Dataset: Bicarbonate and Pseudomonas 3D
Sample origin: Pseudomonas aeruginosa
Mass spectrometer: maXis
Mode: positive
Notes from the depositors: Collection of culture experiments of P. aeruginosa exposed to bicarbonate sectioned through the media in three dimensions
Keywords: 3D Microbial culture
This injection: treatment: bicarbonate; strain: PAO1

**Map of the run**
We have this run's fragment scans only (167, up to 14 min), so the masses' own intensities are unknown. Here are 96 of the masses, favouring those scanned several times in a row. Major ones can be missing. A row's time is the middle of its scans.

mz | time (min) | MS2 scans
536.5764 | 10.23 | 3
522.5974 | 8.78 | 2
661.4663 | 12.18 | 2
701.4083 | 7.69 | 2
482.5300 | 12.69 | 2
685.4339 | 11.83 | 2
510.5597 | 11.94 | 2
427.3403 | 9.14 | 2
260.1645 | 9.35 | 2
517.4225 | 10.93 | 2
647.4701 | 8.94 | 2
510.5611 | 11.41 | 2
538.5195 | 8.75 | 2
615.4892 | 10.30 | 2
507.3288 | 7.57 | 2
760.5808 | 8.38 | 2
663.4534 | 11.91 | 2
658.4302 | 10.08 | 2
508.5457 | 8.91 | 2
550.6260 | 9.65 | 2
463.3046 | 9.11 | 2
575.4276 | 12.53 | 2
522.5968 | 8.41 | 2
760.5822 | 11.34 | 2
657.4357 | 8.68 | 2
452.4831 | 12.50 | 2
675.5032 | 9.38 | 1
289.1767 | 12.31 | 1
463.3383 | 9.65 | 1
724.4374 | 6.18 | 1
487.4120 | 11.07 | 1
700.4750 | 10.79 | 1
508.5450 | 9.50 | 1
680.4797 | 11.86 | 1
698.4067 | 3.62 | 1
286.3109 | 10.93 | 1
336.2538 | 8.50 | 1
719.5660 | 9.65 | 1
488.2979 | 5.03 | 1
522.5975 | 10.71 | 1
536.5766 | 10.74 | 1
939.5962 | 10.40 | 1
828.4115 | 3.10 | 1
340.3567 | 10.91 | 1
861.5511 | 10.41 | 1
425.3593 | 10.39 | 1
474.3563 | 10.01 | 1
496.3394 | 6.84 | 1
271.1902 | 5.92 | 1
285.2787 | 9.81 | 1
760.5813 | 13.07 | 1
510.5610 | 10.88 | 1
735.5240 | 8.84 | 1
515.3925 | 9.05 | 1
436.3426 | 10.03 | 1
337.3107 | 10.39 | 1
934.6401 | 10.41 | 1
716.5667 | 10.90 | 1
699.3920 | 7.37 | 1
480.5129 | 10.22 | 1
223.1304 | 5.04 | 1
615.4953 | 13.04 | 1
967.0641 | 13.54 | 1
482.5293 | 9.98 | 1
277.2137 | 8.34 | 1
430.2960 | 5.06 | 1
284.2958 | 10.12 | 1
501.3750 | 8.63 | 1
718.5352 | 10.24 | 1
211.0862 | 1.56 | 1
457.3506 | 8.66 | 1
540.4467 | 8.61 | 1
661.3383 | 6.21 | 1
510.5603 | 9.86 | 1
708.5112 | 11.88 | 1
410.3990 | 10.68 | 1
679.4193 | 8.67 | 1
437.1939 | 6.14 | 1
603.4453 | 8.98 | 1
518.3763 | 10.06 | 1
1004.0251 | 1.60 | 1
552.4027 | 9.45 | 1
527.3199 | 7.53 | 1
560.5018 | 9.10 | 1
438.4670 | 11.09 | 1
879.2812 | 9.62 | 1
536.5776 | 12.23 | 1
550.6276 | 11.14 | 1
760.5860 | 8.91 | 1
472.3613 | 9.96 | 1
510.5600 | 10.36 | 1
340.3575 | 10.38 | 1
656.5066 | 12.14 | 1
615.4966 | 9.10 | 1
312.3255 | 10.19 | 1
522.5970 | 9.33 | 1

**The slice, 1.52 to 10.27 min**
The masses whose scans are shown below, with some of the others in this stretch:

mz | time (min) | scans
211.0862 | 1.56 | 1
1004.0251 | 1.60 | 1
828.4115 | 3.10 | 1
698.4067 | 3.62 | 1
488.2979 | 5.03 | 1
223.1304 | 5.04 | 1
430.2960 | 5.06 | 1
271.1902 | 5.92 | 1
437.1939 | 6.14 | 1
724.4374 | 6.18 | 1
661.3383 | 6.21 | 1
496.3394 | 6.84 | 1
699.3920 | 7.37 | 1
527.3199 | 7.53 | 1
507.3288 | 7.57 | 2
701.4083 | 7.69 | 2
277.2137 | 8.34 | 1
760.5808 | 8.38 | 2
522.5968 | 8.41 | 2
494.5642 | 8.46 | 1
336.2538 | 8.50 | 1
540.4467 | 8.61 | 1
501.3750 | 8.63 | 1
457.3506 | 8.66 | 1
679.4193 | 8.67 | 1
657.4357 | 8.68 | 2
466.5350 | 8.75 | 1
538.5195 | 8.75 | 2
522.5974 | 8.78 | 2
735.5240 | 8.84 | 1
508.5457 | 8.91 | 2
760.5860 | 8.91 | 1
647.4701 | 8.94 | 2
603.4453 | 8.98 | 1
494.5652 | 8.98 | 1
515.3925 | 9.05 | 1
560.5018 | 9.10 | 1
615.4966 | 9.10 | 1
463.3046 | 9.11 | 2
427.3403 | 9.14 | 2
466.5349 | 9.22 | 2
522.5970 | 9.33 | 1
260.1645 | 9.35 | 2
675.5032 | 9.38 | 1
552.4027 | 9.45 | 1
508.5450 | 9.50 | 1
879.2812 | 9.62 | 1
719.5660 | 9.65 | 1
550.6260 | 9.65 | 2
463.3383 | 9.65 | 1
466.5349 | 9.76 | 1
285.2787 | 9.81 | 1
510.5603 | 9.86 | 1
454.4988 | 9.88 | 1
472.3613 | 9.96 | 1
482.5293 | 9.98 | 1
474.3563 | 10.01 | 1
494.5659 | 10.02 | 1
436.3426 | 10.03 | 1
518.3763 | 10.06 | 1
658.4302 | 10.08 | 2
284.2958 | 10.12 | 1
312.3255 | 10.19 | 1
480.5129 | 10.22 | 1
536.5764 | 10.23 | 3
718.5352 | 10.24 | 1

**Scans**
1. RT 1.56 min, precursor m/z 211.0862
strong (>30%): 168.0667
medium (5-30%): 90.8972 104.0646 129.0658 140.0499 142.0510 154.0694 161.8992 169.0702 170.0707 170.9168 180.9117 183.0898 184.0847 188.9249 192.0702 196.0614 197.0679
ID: Likely formula C13H10N2O ([M+H]+, ion C13H11N2O+). Confidence 0.99.
Structure candidates, most likely first:
- Pyocyanin, C[n+]1c2ccccc2nc2c([O-])cccc21 as [M+H]+, p=0.25
- C[n+]1c2ccccc2nc2cc(O)ccc21 as [M]+, p=0.09
- 2-Methoxyphenazine, COc1ccc2nc3ccccc3nc2c1 as [M+H]+, p=0.05
- none of these, p=0.61
Fragment ions:
- m/z 140.0499 C10H6N+ (C3H5NO lost)
- m/z 168.0667 C11H8N2+•
- m/z 196.0614 C12H8N2O+•

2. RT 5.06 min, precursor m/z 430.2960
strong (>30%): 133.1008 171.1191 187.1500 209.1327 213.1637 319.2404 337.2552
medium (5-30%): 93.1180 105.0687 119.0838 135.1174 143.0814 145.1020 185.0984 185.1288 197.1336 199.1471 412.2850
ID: Composition C26H40NO4+; not identified further. Confidence 0.99.
Fragment ions:
- m/z 105.0687 C8H9+
- m/z 133.1008 C10H13+
- m/z 135.1174 C10H15+
- m/z 145.1020 C11H13+
- m/z 197.1336 C15H17+
- m/z 199.1471 C15H19+
- m/z 209.1327 C16H17+
- m/z 213.1637 C16H21+
- m/z 319.2404 C24H31+
- m/z 412.2850 C26H38NO3+ (H2O lost)

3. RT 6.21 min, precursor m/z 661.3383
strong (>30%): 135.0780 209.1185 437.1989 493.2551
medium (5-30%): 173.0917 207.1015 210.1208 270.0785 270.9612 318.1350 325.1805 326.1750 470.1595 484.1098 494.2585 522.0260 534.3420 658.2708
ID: Tentative composition C39H49O9+. This scan alone may not settle the call.

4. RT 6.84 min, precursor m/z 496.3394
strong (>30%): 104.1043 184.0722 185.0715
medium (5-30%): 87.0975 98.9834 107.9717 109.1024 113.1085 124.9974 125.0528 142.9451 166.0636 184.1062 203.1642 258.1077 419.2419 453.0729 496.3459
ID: Composition C24H51NO7P+; not identified further.

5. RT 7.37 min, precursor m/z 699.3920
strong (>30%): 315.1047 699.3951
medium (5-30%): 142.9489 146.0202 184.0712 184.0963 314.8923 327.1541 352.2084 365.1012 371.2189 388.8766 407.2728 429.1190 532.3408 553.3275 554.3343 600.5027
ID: Candidate ion formulas, none certain: C41H52FN4O5+, score 0.40.

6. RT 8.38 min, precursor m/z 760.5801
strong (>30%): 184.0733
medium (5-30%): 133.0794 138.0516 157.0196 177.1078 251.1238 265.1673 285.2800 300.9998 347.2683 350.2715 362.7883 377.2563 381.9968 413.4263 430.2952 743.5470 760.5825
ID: Probably PC 34:1, C42H82NO8P, as [M+H]+. This scan alone may not settle the call. Confidence 0.83.
Fragment ions:
- m/z 184.0733 C5H15NO4P+
- m/z 265.1673 C15H23NO3+•
- m/z 285.2800 C18H37O2+
- m/z 347.2683 C19H40O3P+
- m/z 377.2563 C22H35NO4+•
- m/z 430.2952 C19H45NO7P+
- m/z 760.5825 C42H83NO8P+ precursor

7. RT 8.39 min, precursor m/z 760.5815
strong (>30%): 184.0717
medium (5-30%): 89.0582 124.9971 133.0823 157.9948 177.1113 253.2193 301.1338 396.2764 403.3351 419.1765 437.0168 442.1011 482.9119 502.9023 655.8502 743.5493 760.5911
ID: Level 3: PC 34:1 | C42H82NO8P | [M+H]+. Only the total of carbons and double bonds is known.
Fragment ions:
- m/z 184.0717 C5H15NO4P+
- m/z 396.2764 C22H38NO5+
- m/z 760.5911 C42H83NO8P+ precursor

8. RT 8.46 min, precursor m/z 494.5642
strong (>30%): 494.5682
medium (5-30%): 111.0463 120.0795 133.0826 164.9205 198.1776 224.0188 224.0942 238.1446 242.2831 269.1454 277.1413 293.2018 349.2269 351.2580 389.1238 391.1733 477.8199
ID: Tentative composition C34H72N+. This scan alone may not settle the call. Much of the strong signal is not assigned to this ion.

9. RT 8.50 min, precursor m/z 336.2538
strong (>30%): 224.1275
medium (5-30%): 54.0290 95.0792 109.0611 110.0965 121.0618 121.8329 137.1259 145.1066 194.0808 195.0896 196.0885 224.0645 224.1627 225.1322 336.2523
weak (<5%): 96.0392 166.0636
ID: Likely formula C20H33NO3 ([M+H]+, ion C20H34NO3+). Confidence 0.72.
Fragment ions:
- m/z 110.0965 C7H12N+
- m/z 194.0808 C10H12NO3+ (C10H22 lost)
- m/z 195.0896 C10H13NO3+•
- m/z 224.1275 C12H18NO3+ (C8H16 lost)
- m/z 224.1627 C13H22NO2+ (C7H12O lost)
- m/z 336.2523 C20H34NO3+ precursor

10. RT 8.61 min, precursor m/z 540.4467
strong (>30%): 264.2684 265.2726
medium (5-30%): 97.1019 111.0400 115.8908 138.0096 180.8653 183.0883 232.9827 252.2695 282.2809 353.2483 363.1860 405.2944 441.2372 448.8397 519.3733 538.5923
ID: Low-mass fragments fit 97.1019 C7H13+.

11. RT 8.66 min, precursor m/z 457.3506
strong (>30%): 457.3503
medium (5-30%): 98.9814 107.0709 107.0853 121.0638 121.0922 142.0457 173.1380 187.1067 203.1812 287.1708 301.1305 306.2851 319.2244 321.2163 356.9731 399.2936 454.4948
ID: Low-mass fragments fit 107.0853 C8H11+.

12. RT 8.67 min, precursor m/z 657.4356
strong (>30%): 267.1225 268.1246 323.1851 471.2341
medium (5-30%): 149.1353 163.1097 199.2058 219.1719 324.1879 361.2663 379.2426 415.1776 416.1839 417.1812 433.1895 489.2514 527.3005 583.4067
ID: Likely formula C39H60O8 ([M+H]+, ion C39H61O8+). Confidence 0.75.
Structure candidates for C39H60O8 [M+H]+, most likely first:
- CC(C)(C)c1cc(CCC(=O)OCC(CO)(CO)COC(=O)CCc2cc(C(C)(C)C)c(O)c(C(C)(C)C)c2)cc(C(C)(C)C)c1O, p=0.38
- CC(C)(C)c1cc(CCC(=O)OCC(C)(COC(=O)CCc2cc(C(C)(C)C)c(O)c(C(C)(C)C)c2)C(O)O)cc(C(C)(C)C)c1O, p=0.15
- CC(C)(C)c1cc(CCC(=O)OCOCCCOCOC(=O)CCc2cc(C(C)(C)C)c(O)c(C(C)(C)C)c2)cc(C(C)(C)C)c1O, p=0.03
- none of these, p=0.44
Fragment ions:
- m/z 199.2058 C13H27O+
- m/z 267.1225 C14H19O5+
- m/z 323.1851 C18H27O5+
- m/z 415.1776 C23H27O7+
- m/z 416.1839 C23H28O7+•
- m/z 471.2341 C27H35O7+ (C12H26O lost)
- m/z 489.2514 C27H37O8+ (C12H24 lost)
- m/z 527.3005 C31H43O7+ (C8H18O lost)

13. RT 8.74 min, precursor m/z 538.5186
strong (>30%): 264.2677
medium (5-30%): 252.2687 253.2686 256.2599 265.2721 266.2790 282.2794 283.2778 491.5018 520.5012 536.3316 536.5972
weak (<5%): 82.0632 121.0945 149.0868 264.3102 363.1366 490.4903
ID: The fragments point to ceramide: Cer 18:1;O2/16:0, C34H67NO3, [M+H]+.
Fragment ions:
- m/z 252.2687 C17H34N+
- m/z 264.2677 C18H34N+
- m/z 282.2794 C18H36NO+

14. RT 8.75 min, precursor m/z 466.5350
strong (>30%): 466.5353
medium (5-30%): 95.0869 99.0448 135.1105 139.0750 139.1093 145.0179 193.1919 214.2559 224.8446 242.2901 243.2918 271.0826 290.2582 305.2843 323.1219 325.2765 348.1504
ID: Tentative composition C32H68N+. Much of the strong signal is not assigned to this ion.

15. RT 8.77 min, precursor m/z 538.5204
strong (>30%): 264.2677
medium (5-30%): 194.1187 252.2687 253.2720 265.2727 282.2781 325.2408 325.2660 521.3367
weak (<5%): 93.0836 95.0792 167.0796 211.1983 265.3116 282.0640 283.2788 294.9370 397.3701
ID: Level 3: Cer 18:1;O2/16:0 | C34H67NO3 | [M+H]+.
Fragment ions:
- m/z 252.2687 C17H34N+
- m/z 264.2677 C18H34N+
- m/z 282.2781 C18H36NO+
- m/z 397.3701 C25H49O3+ (C9H19N lost)

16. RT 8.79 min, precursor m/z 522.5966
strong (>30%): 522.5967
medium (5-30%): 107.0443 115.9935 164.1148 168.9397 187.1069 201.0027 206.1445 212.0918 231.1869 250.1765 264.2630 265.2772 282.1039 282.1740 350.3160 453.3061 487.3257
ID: Tentative composition C36H76N+.

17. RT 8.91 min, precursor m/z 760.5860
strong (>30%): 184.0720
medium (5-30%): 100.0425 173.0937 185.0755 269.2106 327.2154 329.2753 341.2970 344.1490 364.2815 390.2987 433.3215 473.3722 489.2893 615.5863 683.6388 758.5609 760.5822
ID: [M+H]+ of PC 34:1, C42H82NO8P (rule-based lipid annotation). Only the total of carbons and double bonds is known.
Fragment ions:
- m/z 184.0720 C5H15NO4P+
- m/z 269.2106 C16H29O3+
- m/z 327.2154 C18H31O5+
- m/z 390.2987 C24H40NO3+
- m/z 473.3722 C27H54O4P+
- m/z 760.5822 C42H83NO8P+ precursor

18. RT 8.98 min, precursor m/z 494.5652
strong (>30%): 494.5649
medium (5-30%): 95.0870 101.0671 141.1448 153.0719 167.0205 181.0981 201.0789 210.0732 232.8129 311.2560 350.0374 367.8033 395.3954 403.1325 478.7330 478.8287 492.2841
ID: Tentative composition C34H72N+. This scan alone may not settle the call.

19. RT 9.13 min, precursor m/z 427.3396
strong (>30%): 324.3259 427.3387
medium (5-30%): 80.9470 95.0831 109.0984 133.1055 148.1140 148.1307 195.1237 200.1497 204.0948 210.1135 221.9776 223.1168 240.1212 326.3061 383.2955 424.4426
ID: Not annotated.

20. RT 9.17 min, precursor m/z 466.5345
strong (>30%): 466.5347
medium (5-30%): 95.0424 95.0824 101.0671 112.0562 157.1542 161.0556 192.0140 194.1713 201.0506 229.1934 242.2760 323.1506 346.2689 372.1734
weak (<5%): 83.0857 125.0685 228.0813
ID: Tentative composition C32H68N+. This scan alone may not settle the call.

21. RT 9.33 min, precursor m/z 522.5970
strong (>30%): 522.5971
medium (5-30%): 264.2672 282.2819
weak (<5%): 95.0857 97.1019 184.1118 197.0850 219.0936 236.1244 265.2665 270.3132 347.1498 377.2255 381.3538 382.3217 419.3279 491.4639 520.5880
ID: Tentative composition C36H76N+.

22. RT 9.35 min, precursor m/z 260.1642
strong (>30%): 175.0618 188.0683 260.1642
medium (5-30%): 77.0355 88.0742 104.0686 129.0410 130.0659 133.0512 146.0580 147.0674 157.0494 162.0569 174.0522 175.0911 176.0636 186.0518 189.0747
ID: Likely formula C16H21NO2 ([M+H]+, ion C16H22NO2+). Confidence 0.92. Class: Quinolines and derivatives.
Structure candidates for C16H21NO2 [M+H]+, most likely first:
- 2-heptyl-3-hydroxy-4(1H)-Quinolone, CCCCCCCc1nc2ccccc2c(O)c1O, p=0.31
- none of these, p=0.69
Fragment ions:
- m/z 130.0659 C9H8N+ (C7H14O2 lost)
- m/z 147.0674 C9H9NO+•
- m/z 175.0618 C10H9NO2+•
- m/z 260.1642 C16H22NO2+ precursor

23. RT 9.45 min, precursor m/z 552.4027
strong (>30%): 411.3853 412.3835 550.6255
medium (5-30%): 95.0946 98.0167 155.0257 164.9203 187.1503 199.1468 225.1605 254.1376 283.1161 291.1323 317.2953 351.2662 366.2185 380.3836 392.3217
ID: LPE 23:0, C28H58NO7P, [M+H]+; lysophosphatidylethanolamine by its class-specific fragments.
Fragment ions:
- m/z 199.1468 C15H19+
- m/z 225.1605 C10H26O3P+
- m/z 254.1376 C13H20NO4+
- m/z 351.2662 C18H40O4P+
- m/z 411.3853 C26H51O3+ (C2H8NO4P lost)

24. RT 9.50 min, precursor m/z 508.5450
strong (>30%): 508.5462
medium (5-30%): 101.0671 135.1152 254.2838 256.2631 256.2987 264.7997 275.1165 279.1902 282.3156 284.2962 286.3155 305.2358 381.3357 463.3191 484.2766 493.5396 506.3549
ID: Tentative composition C34H70NO+.

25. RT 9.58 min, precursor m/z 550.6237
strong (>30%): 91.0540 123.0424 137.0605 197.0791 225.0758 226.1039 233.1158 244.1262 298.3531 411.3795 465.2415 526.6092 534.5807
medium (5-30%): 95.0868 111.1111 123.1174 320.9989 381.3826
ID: Low-mass fragments fit 123.1174 C9H15+, 91.0540 C7H7+. Often a marker: 91.0540 (benzyl or tropylium); isomers are possible.

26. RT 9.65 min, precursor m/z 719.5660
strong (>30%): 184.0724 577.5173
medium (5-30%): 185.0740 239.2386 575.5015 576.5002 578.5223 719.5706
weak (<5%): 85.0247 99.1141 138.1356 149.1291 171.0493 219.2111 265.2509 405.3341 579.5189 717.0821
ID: Tentative composition C39H80N2O7P+. The call may need more than this one scan. Confidence 0.50.
Fragment ions:
- m/z 184.0724 C5H15NO4P+
- m/z 265.2509 C18H33O+
- m/z 576.5002 C36H66NO4+
- m/z 719.5706 C39H80N2O7P+ precursor

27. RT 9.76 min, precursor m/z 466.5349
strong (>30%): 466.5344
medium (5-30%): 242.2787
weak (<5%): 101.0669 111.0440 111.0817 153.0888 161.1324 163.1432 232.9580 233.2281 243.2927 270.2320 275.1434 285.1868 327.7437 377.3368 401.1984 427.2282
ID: Tentative composition C32H68N+. This scan alone may not settle the call.

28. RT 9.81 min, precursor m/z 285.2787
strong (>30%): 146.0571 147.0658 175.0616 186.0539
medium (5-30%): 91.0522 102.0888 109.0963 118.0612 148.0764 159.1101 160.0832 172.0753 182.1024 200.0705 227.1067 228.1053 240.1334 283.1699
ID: Tentative composition C18H37O2+. Much of the strong signal is not assigned to this ion.

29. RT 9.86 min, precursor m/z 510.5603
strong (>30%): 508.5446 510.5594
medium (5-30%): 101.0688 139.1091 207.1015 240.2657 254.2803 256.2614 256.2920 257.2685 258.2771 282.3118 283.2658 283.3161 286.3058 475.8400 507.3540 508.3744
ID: Tentative composition C34H72NO+.

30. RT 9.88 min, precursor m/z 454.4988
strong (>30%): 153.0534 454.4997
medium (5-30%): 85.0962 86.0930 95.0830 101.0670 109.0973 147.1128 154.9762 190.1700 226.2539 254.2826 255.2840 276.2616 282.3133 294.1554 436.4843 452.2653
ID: Tentative composition C30H64NO+. Much of the strong signal is not assigned to this ion.

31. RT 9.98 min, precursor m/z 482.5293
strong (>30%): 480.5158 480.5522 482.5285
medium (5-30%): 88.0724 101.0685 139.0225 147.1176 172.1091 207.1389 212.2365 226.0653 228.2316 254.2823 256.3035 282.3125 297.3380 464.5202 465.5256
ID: Composition C32H68NO+; not identified further. This scan alone may not settle the call.

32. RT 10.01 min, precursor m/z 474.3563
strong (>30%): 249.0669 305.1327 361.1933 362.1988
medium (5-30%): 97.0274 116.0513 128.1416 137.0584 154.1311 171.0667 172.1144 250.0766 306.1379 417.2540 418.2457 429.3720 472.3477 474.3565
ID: Tentative composition C29H48NO4+. This scan alone may not settle the call. Much of the strong signal is not assigned to this ion.

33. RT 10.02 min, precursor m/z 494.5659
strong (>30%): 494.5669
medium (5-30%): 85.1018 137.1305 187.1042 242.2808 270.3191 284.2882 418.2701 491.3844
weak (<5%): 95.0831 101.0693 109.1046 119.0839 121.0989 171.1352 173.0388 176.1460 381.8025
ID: Tentative composition C34H72N+. This scan alone may not settle the call.

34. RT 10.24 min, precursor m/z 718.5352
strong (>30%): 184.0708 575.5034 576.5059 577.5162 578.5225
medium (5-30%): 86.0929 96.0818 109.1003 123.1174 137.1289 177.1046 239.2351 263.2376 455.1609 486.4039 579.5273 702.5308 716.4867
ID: Composition C39H77NO8P+; not identified further. Confidence 0.99. Class: Glycerophospholipids.
Fragment ions:
- m/z 96.0818 C6H10N+
- m/z 109.1003 C8H13+
- m/z 123.1174 C9H15+
- m/z 239.2351 C16H31O+
- m/z 263.2376 C18H31O+
- m/z 486.4039 C28H57NO3P+
- m/z 575.5034 C37H67O4+
- m/z 577.5162 C37H69O4+ (C2H8NO4P lost)

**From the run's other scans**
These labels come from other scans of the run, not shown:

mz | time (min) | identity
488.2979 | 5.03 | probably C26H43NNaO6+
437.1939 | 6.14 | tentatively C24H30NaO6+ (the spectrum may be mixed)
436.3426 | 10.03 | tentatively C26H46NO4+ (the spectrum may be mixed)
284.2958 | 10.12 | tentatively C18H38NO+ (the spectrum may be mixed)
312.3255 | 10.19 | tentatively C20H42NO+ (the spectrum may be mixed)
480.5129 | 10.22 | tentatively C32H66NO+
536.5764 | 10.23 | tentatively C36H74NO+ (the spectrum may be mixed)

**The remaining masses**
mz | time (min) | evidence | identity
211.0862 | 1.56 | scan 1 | probably C13H10N2O [M+H]+
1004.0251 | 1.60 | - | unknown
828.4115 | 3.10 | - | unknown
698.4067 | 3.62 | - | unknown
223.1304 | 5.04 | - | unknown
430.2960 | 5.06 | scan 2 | C26H40NO4+
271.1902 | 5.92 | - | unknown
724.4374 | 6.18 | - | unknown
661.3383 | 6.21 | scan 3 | tentatively C39H49O9+
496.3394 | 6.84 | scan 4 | probably C24H51NO7P+
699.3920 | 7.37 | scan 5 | unknown
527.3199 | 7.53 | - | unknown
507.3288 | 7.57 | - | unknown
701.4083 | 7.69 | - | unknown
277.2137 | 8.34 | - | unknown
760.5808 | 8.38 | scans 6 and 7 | likely PC 34:1, C42H82NO8P [M+H]+
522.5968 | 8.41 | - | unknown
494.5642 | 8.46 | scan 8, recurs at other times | tentatively C34H72N+ (the spectrum may be mixed) (perhaps background, or a peak's tail)
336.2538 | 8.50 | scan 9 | probably C20H33NO3 [M+H]+
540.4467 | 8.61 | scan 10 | unknown
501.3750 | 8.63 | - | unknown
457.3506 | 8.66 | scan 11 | unknown
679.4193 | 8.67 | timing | probably [M+Na]+ of the molecule that gives 657.4357 (C39H60O8)
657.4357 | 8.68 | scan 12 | probably C39H60O8 [M+H]+
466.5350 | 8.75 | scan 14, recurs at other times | tentatively C32H68N+ (the spectrum may be mixed) (perhaps background, or a peak's tail)
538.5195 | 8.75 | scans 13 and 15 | Cer 18:1;O2/16:0, C34H67NO3 [M+H]+
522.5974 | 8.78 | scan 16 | tentatively C36H76N+
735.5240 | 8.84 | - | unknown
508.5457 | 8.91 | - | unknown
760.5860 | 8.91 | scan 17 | PC 34:1, C42H82NO8P [M+H]+
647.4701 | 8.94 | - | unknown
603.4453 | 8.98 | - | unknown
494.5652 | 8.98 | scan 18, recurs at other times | tentatively C34H72N+ (perhaps background, or a peak's tail)
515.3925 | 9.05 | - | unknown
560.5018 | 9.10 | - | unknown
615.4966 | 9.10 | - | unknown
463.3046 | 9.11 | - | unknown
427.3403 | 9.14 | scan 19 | unknown
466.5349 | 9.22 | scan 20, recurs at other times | tentatively C32H68N+ (perhaps background, or a peak's tail)
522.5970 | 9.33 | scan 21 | tentatively C36H76N+
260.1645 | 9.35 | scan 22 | probably C16H21NO2 [M+H]+
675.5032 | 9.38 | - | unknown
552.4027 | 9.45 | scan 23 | LPE 23:0, C28H58NO7P [M+H]+
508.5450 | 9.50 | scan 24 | tentatively C34H70NO+
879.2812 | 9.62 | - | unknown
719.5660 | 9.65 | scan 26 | tentatively C39H80N2O7P+
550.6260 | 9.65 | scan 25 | unknown
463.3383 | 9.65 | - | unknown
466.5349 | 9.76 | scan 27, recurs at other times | tentatively C32H68N+ (perhaps background, or a peak's tail)
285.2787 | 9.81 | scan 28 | tentatively C18H37O2+ (the spectrum may be mixed)
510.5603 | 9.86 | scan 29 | tentatively C34H72NO+
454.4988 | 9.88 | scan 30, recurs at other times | tentatively C30H64NO+ (the spectrum may be mixed) (perhaps background, or a peak's tail)
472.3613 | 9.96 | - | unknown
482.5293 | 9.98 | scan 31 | probably C32H68NO+
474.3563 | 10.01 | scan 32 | tentatively C29H48NO4+ (the spectrum may be mixed)
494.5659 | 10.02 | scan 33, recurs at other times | tentatively C34H72N+ (perhaps background, or a peak's tail)
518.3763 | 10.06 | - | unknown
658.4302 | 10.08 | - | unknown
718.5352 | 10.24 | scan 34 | C39H77NO8P+

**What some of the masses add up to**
- At 8.68 min, 2 masses probably come from one molecule, C39H60O8: 657.4357 [M+H]+ and 679.4193 [M+Na]+.